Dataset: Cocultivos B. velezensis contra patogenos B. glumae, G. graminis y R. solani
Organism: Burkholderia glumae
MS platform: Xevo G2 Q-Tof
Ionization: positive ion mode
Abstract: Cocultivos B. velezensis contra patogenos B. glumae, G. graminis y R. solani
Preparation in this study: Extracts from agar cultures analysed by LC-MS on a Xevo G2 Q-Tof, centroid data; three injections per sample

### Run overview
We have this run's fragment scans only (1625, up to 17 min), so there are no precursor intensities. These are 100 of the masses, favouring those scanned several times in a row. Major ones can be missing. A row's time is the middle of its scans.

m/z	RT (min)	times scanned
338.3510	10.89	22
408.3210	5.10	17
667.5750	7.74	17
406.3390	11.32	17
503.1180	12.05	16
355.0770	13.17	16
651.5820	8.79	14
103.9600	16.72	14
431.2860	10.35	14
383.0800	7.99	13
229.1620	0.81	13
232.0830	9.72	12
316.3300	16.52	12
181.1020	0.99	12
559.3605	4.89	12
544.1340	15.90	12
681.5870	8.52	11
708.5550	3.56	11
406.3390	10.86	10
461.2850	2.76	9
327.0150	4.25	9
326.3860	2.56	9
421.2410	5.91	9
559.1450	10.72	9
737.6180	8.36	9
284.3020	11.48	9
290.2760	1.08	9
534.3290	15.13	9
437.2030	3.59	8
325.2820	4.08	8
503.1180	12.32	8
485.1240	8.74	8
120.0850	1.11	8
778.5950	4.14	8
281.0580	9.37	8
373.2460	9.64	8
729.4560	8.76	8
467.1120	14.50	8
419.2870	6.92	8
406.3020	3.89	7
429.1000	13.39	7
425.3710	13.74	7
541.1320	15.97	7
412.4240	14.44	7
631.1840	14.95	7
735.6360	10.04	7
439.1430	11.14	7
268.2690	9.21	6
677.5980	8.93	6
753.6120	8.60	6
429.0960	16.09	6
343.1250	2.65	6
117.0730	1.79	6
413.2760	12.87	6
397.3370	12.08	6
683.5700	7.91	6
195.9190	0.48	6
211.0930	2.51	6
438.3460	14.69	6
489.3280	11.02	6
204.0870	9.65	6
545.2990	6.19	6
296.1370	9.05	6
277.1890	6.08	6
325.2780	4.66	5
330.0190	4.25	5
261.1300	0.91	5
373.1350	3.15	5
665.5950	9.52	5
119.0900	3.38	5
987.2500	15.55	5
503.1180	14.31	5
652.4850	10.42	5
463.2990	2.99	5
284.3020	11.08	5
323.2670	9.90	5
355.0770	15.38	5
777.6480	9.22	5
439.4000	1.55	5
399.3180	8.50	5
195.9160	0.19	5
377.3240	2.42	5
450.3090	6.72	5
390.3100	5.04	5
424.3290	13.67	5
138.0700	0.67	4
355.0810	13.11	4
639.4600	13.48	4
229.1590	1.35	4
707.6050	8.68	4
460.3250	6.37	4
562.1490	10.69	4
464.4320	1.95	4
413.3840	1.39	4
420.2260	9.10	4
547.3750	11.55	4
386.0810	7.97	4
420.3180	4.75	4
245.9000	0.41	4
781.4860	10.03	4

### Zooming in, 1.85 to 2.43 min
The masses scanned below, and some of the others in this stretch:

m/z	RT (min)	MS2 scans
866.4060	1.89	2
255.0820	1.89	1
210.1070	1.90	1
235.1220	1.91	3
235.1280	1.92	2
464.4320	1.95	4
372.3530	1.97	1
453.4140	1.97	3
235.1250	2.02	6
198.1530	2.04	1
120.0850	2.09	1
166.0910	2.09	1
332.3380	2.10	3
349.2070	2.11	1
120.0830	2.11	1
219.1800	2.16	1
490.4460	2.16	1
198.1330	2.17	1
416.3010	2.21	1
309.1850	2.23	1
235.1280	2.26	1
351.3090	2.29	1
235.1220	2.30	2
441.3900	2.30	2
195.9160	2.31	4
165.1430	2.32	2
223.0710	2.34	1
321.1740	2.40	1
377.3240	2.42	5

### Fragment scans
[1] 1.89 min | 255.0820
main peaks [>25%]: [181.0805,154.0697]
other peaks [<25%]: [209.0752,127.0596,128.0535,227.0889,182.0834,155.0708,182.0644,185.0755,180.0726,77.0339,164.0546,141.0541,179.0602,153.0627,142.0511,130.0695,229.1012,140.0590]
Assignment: Formula only (level 4): C11H14N2O3S, [M+H]+.
Peak assignments:
- m/z 128.0535 C6H10NS+
- m/z 154.0697 C8H12NS+
- m/z 181.0805 C9H13N2S+ (C2H2O3 lost)
- m/z 182.0644 C9H12NOS+ (C2H3NO2 lost)
- m/z 185.0755 C8H13N2OS+ (C3H2O2 lost)
- m/z 209.0752 C10H13N2OS+ (CH2O2 lost)

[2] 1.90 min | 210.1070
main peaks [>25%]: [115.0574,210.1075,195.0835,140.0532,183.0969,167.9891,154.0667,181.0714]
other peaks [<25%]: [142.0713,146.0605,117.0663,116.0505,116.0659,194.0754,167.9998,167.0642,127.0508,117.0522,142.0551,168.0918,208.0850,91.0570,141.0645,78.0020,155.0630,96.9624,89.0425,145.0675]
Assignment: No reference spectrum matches. No confident formula. Losses from the precursor: HCN to 183.0969. By mass alone: 117.0663 C4H9N2O2+.

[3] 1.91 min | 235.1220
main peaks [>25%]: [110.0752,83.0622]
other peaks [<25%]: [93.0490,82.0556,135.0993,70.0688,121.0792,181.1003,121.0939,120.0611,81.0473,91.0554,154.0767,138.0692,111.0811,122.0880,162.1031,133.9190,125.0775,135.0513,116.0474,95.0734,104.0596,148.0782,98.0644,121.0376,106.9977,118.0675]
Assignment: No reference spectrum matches. No confident formula. By mass alone: 91.0554 C7H7+.

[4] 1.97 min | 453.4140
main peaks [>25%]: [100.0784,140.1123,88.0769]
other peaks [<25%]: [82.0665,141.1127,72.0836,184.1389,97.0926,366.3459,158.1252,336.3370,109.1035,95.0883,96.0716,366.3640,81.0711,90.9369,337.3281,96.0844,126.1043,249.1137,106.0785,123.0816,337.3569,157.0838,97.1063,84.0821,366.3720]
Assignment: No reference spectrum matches. No confident formula. By mass alone: 123.0816 C8H11O+, 88.0769 C4H10NO+, 82.0665 C5H8N+, 81.0711 C6H9+.

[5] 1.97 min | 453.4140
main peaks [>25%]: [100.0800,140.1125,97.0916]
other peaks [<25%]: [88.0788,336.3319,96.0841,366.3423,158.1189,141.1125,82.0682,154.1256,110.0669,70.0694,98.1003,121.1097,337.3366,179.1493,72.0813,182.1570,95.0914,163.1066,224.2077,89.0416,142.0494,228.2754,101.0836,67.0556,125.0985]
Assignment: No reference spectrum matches. No confident formula. By mass alone: 158.1189 C8H16NO2+, 72.0813 C4H10N+.

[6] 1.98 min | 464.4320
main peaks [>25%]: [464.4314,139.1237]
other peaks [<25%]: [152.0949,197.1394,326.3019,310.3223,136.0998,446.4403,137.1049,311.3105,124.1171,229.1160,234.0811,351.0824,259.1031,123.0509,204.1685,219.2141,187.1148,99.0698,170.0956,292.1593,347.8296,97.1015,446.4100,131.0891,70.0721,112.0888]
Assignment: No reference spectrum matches. No confident formula. By mass alone: 139.1237 C8H15N2+, 97.1015 C7H13+.

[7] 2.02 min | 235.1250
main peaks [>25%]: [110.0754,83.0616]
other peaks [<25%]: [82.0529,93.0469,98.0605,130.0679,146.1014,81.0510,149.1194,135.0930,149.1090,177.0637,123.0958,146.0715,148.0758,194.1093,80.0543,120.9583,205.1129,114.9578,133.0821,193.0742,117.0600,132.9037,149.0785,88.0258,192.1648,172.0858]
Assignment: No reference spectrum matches. No confident formula. By mass alone: 83.0616 C4H7N2+.

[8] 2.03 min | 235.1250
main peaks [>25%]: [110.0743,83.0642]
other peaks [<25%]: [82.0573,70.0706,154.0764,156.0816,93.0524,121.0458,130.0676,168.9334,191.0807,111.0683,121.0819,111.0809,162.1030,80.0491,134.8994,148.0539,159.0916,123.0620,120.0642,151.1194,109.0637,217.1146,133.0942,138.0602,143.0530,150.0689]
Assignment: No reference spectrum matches. No confident formula. By mass alone: 156.0816 C11H10N+.

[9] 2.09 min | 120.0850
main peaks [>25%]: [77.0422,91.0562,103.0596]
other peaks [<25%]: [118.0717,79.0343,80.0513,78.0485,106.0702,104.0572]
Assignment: Best ion formula, uncertain: C5H14NS+. Possibly formed in the source. (p = 0.72).
Peak assignments:
- m/z 77.0422 C3H9S+ (C2H5N lost)
- m/z 106.0702 C4H12NS+ (CH2 lost)

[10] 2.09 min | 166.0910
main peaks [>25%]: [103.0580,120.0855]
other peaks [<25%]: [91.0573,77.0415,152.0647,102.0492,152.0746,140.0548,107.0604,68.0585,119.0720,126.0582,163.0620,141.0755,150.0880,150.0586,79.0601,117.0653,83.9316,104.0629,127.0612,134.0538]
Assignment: Ion C6H16NO2S+, likely [M+H]+ of C6H15NO2S; structure open. (p = 0.75).
Peak assignments:
- m/z 77.0415 C3H9S+ (C3H7NO2 lost)
- m/z 91.0573 C4H11S+ (C2H5NO2 lost)
- m/z 103.0580 C5H11S+ (CH5NO2 lost)
- m/z 120.0855 C5H14NS+ (CH2O2 lost)
- m/z 150.0586 C5H12NO2S+ (CH4 lost)
- m/z 152.0746 C5H14NO2S+ (CH2 lost)
Chance of each structure for C6H15NO2S [M+H]+:
- C[SH](C)CCC(N)C(=O)O: 0.29
- something else: 0.71

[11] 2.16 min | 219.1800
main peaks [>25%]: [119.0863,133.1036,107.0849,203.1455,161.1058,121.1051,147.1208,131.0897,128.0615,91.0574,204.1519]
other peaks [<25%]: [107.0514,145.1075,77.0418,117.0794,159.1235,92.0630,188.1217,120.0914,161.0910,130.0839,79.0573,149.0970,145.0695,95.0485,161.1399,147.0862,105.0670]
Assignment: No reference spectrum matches. No confident formula.

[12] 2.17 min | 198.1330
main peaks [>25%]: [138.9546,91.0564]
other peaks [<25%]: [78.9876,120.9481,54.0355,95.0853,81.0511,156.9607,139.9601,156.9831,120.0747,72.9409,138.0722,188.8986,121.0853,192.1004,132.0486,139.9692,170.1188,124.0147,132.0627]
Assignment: Best ion formula, uncertain: C11H20NS+. A better scan would help confirm this. Much of the strong signal is not assigned to this ion.

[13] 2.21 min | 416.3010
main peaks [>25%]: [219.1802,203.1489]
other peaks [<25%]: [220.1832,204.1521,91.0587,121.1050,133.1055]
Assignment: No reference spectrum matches. Ranked ion formulas (unconfirmed): C26H42NOS+, score 0.15.

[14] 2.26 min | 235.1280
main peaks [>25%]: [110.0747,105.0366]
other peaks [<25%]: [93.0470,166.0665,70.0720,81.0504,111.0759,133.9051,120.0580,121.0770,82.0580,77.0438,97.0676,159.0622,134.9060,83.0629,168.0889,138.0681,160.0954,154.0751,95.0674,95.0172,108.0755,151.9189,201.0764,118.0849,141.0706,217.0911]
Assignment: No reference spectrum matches. No confident formula. By mass alone: 121.0770 C7H9N2+.

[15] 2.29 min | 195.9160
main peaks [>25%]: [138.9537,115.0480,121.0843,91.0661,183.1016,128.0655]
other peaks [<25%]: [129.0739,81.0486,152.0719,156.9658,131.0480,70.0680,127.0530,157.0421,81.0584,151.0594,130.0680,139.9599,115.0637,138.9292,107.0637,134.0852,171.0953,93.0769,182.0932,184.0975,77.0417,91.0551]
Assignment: Likely inorganic or metal-containing ion. A better scan would help confirm this. (p = 0.78)

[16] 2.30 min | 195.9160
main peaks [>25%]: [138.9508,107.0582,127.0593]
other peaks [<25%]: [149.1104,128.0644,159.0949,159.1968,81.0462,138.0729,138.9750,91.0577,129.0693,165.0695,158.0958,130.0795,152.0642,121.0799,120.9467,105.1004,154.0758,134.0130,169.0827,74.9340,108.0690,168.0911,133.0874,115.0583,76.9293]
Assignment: Likely inorganic or metal-containing ion. A better scan would help confirm this. (p = 0.78)

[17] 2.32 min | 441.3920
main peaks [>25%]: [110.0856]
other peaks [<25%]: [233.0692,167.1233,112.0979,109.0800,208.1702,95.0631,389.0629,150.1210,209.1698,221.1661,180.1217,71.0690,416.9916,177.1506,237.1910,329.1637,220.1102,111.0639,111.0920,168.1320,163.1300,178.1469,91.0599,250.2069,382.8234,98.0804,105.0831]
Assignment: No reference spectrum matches. No confident formula. By mass alone: 111.0920 C6H11N2+.

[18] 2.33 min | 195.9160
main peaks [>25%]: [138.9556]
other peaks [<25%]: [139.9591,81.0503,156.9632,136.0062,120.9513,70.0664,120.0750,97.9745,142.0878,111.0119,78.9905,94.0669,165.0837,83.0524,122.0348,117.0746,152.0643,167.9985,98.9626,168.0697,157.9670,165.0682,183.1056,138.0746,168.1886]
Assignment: Likely inorganic or metal-containing ion. A better scan would help confirm this. (p = 0.78)

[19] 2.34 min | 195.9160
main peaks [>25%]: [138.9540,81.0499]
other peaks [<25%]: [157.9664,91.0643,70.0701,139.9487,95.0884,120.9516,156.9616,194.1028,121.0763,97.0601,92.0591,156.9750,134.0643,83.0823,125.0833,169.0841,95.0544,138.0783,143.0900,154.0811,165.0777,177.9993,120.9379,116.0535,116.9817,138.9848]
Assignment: Likely inorganic or metal-containing ion. A better scan would help confirm this. (p = 0.78)

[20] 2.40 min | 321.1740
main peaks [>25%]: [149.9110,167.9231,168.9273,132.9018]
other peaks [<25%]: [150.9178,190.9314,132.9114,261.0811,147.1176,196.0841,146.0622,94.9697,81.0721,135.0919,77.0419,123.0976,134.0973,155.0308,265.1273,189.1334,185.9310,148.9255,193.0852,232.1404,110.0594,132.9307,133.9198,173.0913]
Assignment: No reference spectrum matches. No confident formula. By mass alone: 147.1176 C11H15+, 135.0919 C8H11N2+.

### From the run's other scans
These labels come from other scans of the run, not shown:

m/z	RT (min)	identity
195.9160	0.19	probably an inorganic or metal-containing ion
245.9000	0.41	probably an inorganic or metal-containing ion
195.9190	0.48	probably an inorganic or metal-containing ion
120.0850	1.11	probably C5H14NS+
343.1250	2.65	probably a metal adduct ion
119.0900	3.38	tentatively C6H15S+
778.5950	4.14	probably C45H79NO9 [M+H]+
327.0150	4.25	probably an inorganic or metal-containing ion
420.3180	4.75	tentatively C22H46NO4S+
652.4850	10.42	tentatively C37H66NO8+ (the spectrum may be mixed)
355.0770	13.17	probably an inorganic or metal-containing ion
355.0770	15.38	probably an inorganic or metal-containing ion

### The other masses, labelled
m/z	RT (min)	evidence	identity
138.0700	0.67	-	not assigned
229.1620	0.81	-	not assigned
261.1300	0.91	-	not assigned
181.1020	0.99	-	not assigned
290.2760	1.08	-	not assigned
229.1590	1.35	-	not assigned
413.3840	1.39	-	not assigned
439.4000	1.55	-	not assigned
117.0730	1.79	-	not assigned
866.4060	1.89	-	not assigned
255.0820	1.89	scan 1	probably C11H14N2O3S [M+H]+
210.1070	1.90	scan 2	not assigned
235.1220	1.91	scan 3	not assigned
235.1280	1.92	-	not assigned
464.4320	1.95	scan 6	not assigned
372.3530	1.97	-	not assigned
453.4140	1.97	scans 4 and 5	not assigned
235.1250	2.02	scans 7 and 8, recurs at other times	not assigned (perhaps background, or a peak's tail)
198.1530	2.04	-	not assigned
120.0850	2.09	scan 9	tentatively C5H14NS+
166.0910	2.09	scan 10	probably C6H15NO2S [M+H]+
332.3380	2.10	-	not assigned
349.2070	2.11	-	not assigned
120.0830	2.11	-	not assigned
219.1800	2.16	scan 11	not assigned
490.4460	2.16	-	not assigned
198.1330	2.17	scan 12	tentatively C11H20NS+ (the spectrum may be mixed)
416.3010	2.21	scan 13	not assigned
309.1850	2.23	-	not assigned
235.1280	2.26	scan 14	not assigned
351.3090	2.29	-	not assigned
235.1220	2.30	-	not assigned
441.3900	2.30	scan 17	not assigned
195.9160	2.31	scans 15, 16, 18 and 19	probably an inorganic or metal-containing ion
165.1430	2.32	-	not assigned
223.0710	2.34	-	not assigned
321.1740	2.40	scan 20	not assigned
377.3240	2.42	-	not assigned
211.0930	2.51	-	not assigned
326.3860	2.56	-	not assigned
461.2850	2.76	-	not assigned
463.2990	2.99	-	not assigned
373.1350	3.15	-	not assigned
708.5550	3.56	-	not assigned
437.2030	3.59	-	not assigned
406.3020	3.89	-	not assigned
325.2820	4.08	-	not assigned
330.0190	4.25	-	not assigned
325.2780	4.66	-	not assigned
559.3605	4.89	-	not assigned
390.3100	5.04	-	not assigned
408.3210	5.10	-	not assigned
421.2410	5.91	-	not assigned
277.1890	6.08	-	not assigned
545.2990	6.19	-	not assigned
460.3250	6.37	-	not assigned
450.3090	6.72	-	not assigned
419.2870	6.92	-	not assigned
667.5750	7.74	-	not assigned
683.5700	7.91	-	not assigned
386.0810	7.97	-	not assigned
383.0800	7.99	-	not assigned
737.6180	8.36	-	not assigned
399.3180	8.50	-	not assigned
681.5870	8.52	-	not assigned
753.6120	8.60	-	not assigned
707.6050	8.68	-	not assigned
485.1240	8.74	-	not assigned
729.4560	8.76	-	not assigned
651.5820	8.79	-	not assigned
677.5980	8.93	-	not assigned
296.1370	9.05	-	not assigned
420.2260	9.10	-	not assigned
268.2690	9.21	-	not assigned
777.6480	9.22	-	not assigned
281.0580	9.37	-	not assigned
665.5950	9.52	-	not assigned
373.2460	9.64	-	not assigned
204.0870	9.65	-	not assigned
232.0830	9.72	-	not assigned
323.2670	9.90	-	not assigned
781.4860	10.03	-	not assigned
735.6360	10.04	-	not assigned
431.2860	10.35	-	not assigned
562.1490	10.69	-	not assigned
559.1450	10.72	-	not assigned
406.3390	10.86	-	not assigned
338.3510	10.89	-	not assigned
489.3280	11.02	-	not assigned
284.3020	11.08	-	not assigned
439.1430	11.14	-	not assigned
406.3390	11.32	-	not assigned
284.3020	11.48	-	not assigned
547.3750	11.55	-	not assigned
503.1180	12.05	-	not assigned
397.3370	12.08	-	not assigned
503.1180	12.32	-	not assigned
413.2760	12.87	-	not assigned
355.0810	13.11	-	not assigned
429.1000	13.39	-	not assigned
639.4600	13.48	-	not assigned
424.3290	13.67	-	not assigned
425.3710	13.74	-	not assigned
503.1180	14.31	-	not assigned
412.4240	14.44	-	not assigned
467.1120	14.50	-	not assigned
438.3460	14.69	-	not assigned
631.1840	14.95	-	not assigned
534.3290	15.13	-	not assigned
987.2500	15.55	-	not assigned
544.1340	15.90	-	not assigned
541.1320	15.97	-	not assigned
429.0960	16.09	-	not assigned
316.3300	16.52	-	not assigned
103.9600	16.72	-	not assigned